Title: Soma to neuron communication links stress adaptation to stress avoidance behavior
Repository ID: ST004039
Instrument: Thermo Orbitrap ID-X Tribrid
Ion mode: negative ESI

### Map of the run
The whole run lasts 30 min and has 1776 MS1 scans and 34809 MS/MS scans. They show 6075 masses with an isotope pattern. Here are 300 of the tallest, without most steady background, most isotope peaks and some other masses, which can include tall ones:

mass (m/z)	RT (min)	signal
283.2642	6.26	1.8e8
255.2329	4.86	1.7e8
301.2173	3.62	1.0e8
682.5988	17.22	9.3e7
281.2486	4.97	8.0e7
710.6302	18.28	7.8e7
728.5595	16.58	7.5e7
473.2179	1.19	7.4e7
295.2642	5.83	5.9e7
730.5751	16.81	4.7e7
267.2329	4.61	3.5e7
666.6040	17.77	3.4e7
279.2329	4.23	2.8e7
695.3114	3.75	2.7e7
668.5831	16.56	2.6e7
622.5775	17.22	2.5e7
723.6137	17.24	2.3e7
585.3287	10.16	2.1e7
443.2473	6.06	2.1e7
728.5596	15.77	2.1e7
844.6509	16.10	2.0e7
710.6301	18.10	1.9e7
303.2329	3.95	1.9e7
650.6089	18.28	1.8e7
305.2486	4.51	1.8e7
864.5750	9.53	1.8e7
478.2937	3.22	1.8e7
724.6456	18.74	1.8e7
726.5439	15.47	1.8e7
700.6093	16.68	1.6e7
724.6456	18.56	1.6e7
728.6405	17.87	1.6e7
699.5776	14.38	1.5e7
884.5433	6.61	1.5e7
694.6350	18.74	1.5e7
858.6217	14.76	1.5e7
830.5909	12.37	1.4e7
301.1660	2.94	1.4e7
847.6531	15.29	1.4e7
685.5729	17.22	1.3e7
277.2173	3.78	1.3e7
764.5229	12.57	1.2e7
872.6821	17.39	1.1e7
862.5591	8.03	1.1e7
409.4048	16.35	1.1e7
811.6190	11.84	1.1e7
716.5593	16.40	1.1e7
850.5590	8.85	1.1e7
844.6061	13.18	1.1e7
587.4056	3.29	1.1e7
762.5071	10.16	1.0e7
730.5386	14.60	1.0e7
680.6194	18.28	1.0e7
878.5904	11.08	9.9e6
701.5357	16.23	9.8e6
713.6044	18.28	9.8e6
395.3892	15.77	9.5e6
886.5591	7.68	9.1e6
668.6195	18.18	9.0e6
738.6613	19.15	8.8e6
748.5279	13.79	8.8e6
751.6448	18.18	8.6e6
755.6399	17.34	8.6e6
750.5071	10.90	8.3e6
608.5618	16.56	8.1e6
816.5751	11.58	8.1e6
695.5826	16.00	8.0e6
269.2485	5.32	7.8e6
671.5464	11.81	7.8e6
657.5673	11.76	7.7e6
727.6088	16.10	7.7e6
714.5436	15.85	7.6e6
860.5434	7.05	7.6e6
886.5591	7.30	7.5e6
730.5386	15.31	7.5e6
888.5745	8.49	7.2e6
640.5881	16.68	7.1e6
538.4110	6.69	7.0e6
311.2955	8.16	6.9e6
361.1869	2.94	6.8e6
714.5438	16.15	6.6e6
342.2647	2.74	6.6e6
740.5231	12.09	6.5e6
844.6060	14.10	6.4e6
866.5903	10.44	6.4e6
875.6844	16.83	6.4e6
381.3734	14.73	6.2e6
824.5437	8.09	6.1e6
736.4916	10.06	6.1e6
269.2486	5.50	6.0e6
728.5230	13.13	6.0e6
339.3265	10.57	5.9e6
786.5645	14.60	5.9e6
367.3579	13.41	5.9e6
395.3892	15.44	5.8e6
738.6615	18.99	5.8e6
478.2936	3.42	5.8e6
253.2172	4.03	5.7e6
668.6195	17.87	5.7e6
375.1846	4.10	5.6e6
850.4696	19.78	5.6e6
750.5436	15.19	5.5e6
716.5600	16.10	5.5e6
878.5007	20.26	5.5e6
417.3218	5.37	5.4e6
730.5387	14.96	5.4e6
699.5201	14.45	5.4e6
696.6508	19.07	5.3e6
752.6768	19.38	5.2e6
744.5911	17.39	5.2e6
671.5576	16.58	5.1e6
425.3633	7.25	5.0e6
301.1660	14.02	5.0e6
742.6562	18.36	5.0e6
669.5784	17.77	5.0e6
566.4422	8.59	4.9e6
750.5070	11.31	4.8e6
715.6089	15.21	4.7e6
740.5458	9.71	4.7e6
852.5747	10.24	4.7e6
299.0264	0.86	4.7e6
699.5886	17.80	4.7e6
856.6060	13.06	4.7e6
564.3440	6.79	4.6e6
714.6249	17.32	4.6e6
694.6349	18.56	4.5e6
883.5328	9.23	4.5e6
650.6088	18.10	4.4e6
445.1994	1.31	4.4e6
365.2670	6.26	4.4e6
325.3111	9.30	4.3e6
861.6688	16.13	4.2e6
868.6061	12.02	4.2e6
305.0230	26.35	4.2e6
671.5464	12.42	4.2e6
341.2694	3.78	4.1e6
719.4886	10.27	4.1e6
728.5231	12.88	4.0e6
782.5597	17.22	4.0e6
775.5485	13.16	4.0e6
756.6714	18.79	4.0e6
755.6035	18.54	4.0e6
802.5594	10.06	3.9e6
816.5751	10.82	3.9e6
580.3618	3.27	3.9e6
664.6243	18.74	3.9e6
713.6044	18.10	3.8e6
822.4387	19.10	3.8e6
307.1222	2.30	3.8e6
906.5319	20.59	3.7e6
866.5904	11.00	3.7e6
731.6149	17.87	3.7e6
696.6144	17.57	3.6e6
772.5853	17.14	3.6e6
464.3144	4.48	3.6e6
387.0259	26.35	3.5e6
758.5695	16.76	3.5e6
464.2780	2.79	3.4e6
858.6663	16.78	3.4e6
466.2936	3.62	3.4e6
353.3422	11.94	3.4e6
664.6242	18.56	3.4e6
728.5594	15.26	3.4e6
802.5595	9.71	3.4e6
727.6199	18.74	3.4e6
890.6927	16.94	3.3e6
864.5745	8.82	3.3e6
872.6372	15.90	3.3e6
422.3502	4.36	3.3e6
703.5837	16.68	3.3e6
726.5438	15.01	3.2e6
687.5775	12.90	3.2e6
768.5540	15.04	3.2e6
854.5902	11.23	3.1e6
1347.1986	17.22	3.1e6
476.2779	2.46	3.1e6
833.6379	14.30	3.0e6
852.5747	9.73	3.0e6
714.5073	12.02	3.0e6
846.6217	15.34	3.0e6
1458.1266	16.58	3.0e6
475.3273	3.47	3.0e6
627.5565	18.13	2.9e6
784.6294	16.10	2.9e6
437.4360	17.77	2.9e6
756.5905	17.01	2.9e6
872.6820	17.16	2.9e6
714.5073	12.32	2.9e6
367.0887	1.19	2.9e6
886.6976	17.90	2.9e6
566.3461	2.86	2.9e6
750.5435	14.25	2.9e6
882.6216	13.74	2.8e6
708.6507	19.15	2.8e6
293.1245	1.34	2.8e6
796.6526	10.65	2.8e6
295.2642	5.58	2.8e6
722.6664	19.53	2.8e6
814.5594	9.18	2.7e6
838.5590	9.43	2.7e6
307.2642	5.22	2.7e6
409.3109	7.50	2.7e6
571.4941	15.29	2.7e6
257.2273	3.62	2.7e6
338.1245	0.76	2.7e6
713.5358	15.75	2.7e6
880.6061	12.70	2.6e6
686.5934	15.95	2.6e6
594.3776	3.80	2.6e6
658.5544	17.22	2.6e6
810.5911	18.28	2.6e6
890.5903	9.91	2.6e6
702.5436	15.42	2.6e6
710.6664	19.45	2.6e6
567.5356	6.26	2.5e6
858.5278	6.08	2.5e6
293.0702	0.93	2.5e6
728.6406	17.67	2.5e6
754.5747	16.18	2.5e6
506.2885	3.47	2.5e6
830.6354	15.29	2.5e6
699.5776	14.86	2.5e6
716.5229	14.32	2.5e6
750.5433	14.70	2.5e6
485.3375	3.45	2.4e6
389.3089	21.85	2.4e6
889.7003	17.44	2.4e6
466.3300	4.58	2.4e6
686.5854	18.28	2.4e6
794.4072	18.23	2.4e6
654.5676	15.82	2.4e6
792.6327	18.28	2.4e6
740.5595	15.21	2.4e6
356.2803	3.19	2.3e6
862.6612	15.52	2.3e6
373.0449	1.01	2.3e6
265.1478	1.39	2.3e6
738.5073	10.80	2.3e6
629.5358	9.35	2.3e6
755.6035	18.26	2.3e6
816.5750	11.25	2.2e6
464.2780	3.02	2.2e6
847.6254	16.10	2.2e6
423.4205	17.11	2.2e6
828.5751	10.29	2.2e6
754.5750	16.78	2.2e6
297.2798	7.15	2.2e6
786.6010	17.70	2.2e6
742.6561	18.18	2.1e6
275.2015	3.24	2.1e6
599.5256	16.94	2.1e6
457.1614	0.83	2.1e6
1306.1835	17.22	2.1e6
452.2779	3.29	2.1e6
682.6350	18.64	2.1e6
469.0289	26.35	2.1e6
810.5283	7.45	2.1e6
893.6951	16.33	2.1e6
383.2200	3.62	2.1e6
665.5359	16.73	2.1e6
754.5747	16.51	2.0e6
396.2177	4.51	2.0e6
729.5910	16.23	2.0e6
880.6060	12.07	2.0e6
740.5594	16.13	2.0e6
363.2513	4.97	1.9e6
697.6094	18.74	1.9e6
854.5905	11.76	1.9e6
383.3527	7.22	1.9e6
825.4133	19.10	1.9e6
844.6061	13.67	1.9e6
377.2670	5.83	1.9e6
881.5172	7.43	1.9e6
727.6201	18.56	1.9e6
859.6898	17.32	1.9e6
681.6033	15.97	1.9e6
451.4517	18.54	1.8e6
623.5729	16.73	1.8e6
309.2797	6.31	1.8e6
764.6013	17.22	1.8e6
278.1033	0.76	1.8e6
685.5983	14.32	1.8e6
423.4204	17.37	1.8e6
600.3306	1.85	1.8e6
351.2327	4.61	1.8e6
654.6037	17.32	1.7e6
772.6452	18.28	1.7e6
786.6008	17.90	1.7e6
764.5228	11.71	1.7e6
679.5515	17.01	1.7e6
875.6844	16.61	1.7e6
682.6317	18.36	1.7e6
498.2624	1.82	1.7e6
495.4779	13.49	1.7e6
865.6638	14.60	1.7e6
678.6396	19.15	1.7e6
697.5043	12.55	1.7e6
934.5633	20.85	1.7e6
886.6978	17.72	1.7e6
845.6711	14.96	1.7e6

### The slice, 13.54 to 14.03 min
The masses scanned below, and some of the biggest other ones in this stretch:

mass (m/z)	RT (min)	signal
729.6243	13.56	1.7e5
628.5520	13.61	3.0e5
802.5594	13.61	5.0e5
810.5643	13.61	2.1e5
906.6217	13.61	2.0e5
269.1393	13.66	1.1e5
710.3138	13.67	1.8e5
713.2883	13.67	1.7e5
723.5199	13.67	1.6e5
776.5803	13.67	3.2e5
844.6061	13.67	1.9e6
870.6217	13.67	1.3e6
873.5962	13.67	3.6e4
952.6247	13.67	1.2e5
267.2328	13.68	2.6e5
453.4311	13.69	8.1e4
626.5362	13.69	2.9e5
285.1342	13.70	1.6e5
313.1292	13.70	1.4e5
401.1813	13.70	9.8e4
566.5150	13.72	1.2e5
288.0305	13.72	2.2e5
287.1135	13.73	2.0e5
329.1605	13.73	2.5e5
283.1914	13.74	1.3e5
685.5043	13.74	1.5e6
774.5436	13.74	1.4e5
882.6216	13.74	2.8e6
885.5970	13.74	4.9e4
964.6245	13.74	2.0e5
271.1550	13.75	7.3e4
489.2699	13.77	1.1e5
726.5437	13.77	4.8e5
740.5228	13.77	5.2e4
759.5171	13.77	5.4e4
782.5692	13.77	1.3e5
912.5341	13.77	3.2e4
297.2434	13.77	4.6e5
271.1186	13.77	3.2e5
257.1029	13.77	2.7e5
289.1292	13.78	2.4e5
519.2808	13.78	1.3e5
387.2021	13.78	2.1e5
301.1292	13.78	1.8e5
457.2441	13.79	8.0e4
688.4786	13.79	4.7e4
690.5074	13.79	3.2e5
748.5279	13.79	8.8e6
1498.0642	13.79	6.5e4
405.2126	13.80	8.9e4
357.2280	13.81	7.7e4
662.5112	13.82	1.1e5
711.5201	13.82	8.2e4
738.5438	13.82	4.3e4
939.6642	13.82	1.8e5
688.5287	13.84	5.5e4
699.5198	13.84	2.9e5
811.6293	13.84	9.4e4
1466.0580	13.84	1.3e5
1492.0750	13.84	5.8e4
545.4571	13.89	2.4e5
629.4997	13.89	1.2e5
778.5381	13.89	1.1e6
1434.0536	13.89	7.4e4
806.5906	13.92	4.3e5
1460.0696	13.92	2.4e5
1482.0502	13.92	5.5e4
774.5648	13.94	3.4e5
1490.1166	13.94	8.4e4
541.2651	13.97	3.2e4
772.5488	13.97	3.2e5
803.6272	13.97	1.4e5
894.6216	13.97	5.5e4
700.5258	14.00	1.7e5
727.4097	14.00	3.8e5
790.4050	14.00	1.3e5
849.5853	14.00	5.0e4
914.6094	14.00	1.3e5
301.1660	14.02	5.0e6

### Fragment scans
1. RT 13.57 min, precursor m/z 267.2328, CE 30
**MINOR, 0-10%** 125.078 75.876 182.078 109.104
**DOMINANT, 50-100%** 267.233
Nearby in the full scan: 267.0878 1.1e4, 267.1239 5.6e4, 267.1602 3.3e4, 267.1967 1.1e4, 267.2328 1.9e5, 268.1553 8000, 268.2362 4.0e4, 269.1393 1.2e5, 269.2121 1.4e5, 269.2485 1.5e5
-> Ion formula C17H31O2-; adduct and structure open. May be an in-source fragment.

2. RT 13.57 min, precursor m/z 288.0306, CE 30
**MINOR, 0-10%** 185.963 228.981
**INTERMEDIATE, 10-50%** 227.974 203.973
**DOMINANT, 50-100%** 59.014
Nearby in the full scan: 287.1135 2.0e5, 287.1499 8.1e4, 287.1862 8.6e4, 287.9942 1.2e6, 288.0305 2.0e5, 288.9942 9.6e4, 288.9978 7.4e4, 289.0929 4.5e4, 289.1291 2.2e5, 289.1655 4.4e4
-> Ranked ion formulas (unconfirmed): C11H12Cl2N3O2- 0.68. The first would be C11H13Cl2N3O2 as [M-H]-. If C11H12Cl2N3O2-: assigned ions: 227.974 C8H4Cl2N3O-, 203.973 C6H4Cl2N3O-, 185.963 C6H2Cl2N3-, 59.014 C2H3O2-. The spectrum may be mixed.

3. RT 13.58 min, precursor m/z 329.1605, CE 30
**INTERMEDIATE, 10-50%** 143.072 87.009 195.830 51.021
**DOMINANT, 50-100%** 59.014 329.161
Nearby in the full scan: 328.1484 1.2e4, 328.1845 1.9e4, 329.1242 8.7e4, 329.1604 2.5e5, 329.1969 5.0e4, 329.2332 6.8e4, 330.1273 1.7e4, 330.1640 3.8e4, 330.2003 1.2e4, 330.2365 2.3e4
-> Ion formula probably C16H25O7-. A better scan would help confirm this.
Peaks: 329.161 C16H25O7- (precursor) | 143.072 C7H11O3- | 87.009 C3H3O3- | 59.014 C2H3O2-

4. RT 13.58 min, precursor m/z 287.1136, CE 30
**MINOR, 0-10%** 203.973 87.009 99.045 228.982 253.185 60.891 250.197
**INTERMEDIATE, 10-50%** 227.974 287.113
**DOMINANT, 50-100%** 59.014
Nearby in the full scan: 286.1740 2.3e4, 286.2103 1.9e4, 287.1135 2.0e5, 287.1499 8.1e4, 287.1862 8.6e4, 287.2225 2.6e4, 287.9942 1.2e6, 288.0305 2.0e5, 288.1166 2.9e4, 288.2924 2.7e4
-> Ion formula probably C13H19O7-. The spectrum may be mixed.
Peaks: 287.113 C13H19O7- (precursor) | 99.045 C5H7O2- | 87.009 C3H3O3- | 59.014 C2H3O2-

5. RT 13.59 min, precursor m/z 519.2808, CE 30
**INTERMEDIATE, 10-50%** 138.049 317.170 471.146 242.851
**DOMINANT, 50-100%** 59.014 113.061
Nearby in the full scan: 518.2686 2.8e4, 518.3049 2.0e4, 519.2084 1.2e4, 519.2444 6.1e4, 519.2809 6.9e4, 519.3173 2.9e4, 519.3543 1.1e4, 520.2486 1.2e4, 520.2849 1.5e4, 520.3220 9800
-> Ion formula probably C25H43O11-. This ion alone may not settle the call. The spectrum may be mixed.

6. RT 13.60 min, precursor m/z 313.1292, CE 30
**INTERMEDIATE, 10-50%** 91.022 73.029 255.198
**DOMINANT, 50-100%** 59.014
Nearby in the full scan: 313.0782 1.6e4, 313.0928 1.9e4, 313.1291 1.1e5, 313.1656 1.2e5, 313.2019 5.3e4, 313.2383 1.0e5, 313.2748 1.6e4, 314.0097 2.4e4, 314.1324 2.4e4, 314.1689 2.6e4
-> Ion formula probably C15H21O7-. A better scan would help confirm this. The spectrum may be mixed.
Peaks: 73.029 C3H5O2- | 59.014 C2H3O2-

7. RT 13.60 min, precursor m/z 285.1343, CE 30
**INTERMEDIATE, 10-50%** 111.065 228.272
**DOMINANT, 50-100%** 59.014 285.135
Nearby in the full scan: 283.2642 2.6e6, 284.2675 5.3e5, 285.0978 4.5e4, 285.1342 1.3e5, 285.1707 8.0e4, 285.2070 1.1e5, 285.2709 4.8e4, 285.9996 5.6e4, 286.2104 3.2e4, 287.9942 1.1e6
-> Ion formula C14H21O6-; adduct and structure open. A better scan would help confirm this. The spectrum may be mixed.
Peaks: 285.135 C14H21O6- (precursor) | 59.014 C2H3O2-

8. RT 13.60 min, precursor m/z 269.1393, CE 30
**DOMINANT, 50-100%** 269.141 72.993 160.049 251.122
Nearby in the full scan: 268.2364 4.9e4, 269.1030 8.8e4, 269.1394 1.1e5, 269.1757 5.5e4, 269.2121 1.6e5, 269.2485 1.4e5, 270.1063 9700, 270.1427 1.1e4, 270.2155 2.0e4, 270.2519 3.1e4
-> Ion formula probably C14H21O5-. A better scan would help confirm this. The spectrum may be mixed.

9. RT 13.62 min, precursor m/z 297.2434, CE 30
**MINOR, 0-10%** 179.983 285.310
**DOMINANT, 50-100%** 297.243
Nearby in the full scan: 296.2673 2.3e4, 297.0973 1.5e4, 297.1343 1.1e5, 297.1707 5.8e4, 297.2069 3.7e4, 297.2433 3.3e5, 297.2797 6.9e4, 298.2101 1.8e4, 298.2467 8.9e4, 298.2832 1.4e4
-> Ion formula C18H33O3-; adduct and structure open. A better scan would help confirm this.

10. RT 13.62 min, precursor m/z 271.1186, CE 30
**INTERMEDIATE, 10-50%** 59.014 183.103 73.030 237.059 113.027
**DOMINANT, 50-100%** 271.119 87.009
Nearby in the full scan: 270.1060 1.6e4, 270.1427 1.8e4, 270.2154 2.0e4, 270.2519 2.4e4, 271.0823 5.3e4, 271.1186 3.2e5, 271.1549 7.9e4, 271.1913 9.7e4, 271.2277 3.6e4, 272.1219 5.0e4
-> Ion formula probably C13H19O6-.
Peaks: 271.119 C13H19O6- (precursor) | 183.103 C10H15O3- | 87.009 C3H3O3- | 73.030 C3H5O2- | 59.014 C2H3O2-

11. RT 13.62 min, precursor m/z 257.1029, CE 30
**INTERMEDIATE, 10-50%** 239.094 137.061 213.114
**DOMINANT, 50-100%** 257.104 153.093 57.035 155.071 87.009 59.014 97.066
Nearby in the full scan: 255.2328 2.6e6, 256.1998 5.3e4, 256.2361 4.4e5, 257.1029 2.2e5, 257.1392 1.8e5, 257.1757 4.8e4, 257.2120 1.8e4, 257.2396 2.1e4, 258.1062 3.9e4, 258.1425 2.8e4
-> C12H17O6-; most likely C12H18O6 as [M-H]-. No structure assigned. The spectrum may be mixed.
Peaks: 257.104 C12H17O6- (precursor) | 155.071 C8H11O3- | 153.093 C9H13O2- | 137.061 C8H9O2- | 97.066 C6H9O- | 87.009 C3H3O3- | 59.014 C2H3O2- | 57.035 C3H5O-

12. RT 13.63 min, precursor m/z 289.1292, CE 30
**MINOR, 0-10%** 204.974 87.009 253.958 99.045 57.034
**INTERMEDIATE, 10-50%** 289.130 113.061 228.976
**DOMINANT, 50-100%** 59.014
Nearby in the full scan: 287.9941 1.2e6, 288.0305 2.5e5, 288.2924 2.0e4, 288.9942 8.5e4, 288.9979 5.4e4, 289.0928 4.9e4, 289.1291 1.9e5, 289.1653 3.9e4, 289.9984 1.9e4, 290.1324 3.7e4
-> Ion formula probably C13H21O7-. The spectrum may be mixed.
Peaks: 289.130 C13H21O7- (precursor) | 113.061 C6H9O2- | 99.045 C5H7O2- | 87.009 C3H3O3- | 59.014 C2H3O2- | 57.034 C3H5O-

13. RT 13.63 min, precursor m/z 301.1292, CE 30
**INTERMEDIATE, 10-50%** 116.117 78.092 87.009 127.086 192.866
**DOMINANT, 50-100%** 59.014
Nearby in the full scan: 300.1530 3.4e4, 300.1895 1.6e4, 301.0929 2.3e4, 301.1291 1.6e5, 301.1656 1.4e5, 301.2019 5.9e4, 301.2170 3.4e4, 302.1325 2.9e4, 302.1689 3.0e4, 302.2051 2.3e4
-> Ion formula C14H21O7-; adduct and structure open. A better scan would help confirm this. The spectrum may be mixed.
Peaks: 87.009 C3H3O3- | 59.014 C2H3O2-

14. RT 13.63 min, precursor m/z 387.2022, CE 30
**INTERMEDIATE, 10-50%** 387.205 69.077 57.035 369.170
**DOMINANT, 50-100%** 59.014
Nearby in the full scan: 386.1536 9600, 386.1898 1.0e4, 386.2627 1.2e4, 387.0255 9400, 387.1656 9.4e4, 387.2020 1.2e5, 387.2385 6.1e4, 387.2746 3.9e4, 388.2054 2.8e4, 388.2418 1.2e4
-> Ion formula probably C19H31O8-. The spectrum may be mixed.
Peaks: 387.205 C19H31O8- (precursor) | 59.014 C2H3O2- | 57.035 C3H5O-

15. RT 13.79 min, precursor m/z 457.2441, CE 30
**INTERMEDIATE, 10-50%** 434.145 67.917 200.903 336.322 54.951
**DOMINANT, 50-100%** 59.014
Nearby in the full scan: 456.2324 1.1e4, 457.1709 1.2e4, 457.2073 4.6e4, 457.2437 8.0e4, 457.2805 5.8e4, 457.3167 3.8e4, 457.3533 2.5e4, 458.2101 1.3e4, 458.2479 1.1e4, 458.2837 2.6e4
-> Ion formula probably C23H37O9-. A better scan would help confirm this. Some main peaks are unassigned, so the spectrum may be mixed. The spectrum may be mixed.

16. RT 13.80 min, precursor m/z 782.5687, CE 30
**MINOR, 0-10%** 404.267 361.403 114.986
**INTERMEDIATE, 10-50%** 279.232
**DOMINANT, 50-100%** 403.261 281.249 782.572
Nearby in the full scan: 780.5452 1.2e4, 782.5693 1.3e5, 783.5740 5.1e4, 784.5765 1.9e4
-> C44H81NO8P-; most likely C44H82NO8P as [M-H]-. No structure assigned. Class: Glycerophospholipids.
Peaks: 782.572 C44H81NO8P- (precursor) | 403.261 C21H40O5P- | 281.249 C18H33O2- | 279.232 C18H31O2-

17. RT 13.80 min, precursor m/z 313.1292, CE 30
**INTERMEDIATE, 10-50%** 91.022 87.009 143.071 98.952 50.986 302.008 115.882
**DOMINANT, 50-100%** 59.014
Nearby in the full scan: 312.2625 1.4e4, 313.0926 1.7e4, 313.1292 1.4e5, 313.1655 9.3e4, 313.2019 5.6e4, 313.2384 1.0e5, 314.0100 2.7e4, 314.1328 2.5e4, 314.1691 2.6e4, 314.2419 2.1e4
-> Ion formula probably C15H21O7-. A better scan would help confirm this. The spectrum may be mixed.
Peaks: 143.071 C7H11O3- | 87.009 C3H3O3- | 59.014 C2H3O2-

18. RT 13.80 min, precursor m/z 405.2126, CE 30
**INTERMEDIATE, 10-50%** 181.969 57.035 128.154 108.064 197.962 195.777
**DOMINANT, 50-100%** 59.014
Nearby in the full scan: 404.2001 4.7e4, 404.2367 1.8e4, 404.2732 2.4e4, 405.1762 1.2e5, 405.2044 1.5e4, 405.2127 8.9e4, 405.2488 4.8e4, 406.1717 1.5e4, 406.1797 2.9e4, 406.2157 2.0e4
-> Ion formula probably C19H33O9-. The spectrum may be mixed.
Peaks: 59.014 C2H3O2- | 57.035 C3H5O-

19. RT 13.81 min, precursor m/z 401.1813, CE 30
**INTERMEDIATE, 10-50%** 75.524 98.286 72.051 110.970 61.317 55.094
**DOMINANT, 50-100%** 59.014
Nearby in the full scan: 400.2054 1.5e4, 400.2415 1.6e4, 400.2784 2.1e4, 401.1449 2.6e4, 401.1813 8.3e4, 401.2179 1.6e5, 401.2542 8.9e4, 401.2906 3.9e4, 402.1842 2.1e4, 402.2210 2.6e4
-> Ion formula probably C19H29O9-. The spectrum may be mixed.
Peaks: 59.014 C2H3O2-

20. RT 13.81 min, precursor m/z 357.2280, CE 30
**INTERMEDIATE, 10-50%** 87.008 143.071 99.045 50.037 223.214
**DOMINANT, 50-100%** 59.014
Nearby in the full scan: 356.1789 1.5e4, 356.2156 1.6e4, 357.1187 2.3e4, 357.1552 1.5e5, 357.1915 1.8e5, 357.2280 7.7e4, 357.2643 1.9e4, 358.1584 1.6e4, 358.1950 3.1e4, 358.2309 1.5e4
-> Ion formula probably C19H33O6-. The spectrum may be mixed.
Peaks: 143.071 C7H11O3- | 99.045 C5H7O2- | 87.008 C3H3O3- | 59.014 C2H3O2-

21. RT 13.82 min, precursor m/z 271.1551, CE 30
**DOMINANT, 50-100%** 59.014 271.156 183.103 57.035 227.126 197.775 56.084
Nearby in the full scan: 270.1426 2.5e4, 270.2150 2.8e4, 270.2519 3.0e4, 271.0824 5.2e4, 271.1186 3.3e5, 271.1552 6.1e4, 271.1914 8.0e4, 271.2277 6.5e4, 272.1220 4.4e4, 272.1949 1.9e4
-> Ion formula probably C14H23O5-. A better scan would help confirm this. The spectrum may be mixed.
Peaks: 271.156 C14H23O5- (precursor) | 183.103 C10H15O3- | 59.014 C2H3O2- | 57.035 C3H5O-

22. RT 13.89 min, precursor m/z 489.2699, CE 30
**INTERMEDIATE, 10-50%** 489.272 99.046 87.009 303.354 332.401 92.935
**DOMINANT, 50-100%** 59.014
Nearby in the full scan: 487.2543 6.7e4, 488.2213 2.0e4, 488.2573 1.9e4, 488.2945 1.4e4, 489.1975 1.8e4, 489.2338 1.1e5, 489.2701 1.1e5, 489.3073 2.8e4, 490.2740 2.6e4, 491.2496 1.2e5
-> Ion formula probably C24H41O10-. A better scan would help confirm this. The spectrum may be mixed.
Peaks: 489.272 C24H41O10- (precursor) | 99.046 C5H7O2- | 87.009 C3H3O3- | 59.014 C2H3O2-

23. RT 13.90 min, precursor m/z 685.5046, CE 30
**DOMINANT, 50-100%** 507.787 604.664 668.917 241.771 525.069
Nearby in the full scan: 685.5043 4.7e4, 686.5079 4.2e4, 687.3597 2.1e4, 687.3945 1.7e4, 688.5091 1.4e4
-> Likely inorganic or metal-containing ion.

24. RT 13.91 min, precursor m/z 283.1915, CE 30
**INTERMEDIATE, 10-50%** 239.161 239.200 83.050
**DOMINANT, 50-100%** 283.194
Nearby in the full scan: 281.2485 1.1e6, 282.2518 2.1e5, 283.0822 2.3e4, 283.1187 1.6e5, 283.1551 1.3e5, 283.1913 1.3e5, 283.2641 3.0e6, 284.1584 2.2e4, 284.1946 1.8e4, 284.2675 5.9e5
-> Ion formula probably C16H27O4-. The spectrum may be mixed.

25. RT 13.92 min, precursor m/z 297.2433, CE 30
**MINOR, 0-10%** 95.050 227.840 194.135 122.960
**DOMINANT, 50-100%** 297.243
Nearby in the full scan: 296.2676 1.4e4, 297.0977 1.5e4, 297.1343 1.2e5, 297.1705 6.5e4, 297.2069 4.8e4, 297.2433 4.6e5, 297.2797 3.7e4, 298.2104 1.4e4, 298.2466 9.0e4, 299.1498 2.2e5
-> Ion formula C18H33O3-; adduct and structure open.

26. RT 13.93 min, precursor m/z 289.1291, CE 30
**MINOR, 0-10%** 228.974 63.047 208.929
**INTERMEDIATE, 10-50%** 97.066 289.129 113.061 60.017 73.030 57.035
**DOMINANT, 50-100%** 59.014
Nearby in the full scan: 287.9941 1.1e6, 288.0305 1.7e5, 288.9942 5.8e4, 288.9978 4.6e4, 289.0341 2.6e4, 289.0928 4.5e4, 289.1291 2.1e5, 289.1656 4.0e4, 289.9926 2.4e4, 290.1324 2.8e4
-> Ion formula probably C13H21O7-. The spectrum may be mixed.
Peaks: 289.129 C13H21O7- (precursor) | 113.061 C6H9O2- | 97.066 C6H9O- | 73.030 C3H5O2- | 59.014 C2H3O2- | 57.035 C3H5O-

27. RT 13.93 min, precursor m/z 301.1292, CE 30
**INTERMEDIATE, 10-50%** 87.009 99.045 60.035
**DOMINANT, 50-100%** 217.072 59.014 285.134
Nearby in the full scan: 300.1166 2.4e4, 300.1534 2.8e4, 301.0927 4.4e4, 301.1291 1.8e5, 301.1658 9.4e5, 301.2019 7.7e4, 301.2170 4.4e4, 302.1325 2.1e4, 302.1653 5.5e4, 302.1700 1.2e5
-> Ion formula probably C14H21O7-. A better scan would help confirm this. The spectrum may be mixed.
Peaks: 217.072 C9H13O6- | 99.045 C5H7O2- | 87.009 C3H3O3- | 59.014 C2H3O2-

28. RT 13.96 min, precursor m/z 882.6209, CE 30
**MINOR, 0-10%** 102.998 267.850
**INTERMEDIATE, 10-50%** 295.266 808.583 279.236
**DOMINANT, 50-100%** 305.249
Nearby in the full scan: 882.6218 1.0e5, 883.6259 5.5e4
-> Level 3: PC 19:1_20:3 | C47H86NO8P | [M+CH3COO]-.
Peaks: 305.249 C20H33O2-

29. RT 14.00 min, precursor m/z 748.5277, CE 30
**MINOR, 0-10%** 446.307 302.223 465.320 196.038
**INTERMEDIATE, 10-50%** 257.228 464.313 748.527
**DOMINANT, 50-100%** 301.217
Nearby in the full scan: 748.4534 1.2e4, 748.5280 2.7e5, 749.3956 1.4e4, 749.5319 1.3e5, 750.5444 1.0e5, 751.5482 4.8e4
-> C43H75NO7P-; most likely C43H76NO7P as [M-H]-. No structure assigned.
Peaks: 748.527 C43H75NO7P- (precursor) | 301.217 C20H29O2- | 257.228 C19H29- | 196.038 C5H11NO5P-

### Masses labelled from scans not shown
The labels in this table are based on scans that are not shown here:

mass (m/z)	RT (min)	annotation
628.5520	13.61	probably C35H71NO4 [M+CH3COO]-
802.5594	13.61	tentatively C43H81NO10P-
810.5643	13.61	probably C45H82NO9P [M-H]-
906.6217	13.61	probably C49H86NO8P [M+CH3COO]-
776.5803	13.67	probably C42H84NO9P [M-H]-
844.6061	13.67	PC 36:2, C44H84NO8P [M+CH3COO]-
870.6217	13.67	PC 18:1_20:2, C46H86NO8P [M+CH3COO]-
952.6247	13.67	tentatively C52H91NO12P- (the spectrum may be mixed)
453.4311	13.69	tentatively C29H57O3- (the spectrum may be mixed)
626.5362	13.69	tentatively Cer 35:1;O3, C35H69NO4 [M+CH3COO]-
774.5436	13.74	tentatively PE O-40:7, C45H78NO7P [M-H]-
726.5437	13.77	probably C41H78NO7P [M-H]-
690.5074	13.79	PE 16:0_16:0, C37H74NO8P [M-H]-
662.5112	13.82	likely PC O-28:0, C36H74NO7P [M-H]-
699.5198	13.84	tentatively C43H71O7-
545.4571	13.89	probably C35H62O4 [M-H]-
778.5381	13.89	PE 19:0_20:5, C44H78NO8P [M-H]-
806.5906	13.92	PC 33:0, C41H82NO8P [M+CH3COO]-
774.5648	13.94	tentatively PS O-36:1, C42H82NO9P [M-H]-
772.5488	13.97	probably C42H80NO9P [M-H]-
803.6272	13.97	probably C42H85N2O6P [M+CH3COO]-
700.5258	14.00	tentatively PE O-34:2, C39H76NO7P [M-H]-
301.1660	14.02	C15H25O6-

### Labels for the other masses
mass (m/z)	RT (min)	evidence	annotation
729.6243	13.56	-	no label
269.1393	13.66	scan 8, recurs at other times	tentatively C14H21O5- (the spectrum may be mixed) (perhaps background, or a peak's tail)
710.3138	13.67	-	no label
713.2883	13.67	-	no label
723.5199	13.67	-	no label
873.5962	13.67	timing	probably [M+NO3]- of the molecule that gives 870.6217 (PC 18:1_20:2)
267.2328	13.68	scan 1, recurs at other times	probably C17H31O2- (perhaps background, or a peak's tail)
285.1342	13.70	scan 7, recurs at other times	probably C14H21O6- (the spectrum may be mixed) (perhaps background, or a peak's tail)
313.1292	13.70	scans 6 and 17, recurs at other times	tentatively C15H21O7- (the spectrum may be mixed) (perhaps background, or a peak's tail)
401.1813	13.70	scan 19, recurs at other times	tentatively C19H29O9- (the spectrum may be mixed) (perhaps background, or a peak's tail)
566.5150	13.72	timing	probably [M-H]- of the molecule that gives 626.5362 (tentatively Cer 35:1;O3)
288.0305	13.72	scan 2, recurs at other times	no label (perhaps background, or a peak's tail)
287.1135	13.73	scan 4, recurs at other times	tentatively C13H19O7- (the spectrum may be mixed) (perhaps background, or a peak's tail)
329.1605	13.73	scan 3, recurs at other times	tentatively C16H25O7- (perhaps background, or a peak's tail)
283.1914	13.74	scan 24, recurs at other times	tentatively C16H27O4- (the spectrum may be mixed) (perhaps background, or a peak's tail)
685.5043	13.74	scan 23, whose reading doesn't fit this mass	no label
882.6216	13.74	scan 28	PC 19:1_20:3, C47H86NO8P [M+CH3COO]-
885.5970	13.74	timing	probably [M+NO3]- of the molecule that gives 882.6216 (PC 19:1_20:3)
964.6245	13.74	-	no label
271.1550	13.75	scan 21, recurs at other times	tentatively C14H23O5- (the spectrum may be mixed) (perhaps background, or a peak's tail)
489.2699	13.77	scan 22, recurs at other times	tentatively C24H41O10- (the spectrum may be mixed) (perhaps background, or a peak's tail)
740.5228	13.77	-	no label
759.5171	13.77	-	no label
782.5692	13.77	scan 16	probably C44H82NO8P [M-H]-
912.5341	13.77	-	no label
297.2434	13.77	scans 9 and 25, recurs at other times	probably C18H33O3- (perhaps background, or a peak's tail)
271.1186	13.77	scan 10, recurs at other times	tentatively C13H19O6- (perhaps background, or a peak's tail)
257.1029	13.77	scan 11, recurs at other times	probably C12H18O6 [M-H]- (the spectrum may be mixed) (perhaps background, or a peak's tail)
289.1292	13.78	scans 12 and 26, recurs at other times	tentatively C13H21O7- (the spectrum may be mixed) (perhaps background, or a peak's tail)
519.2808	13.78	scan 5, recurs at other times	tentatively C25H43O11- (the spectrum may be mixed) (perhaps background, or a peak's tail)
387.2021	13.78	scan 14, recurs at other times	tentatively C19H31O8- (the spectrum may be mixed) (perhaps background, or a peak's tail)
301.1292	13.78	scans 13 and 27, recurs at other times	probably C14H21O7- (the spectrum may be mixed) (perhaps background, or a peak's tail)
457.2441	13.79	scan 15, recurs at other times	tentatively C23H37O9- (the spectrum may be mixed) (perhaps background, or a peak's tail)
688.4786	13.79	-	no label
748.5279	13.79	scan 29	probably C43H76NO7P [M-H]-
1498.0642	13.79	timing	probably [2M-H]- of the molecule that gives 748.5279 (C43H76NO7P)
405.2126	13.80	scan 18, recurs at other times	tentatively C19H33O9- (the spectrum may be mixed) (perhaps background, or a peak's tail)
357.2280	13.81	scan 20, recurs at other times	tentatively C19H33O6- (the spectrum may be mixed) (perhaps background, or a peak's tail)
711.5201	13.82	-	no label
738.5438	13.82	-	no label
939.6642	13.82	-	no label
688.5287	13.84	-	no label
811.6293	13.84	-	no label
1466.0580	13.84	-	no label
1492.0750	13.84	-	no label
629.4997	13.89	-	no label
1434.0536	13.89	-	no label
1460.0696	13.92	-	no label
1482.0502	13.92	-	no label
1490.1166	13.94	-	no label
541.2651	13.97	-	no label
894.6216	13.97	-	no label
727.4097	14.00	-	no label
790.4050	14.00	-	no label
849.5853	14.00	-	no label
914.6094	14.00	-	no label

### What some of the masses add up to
- At 13.67 min, 2 masses probably come from one molecule, PC 18:1_20:2 (C46H86NO8P): 870.6217 [M+CH3COO]- and 873.5962 [M+NO3]-.
- At 13.69 min, 2 masses probably come from one molecule, tentatively Cer 35:1;O3 (C35H69NO4): 626.5362 [M+CH3COO]- and 566.5150 [M-H]-.
- At 13.74 min, 2 masses probably come from one molecule, PC 19:1_20:3 (C47H86NO8P): 882.6216 [M+CH3COO]- and 885.5970 [M+NO3]-.
- At 13.79 min, 2 masses probably come from one molecule, C43H76NO7P: 748.5279 [M-H]- and 1498.0642 [2M-H]-.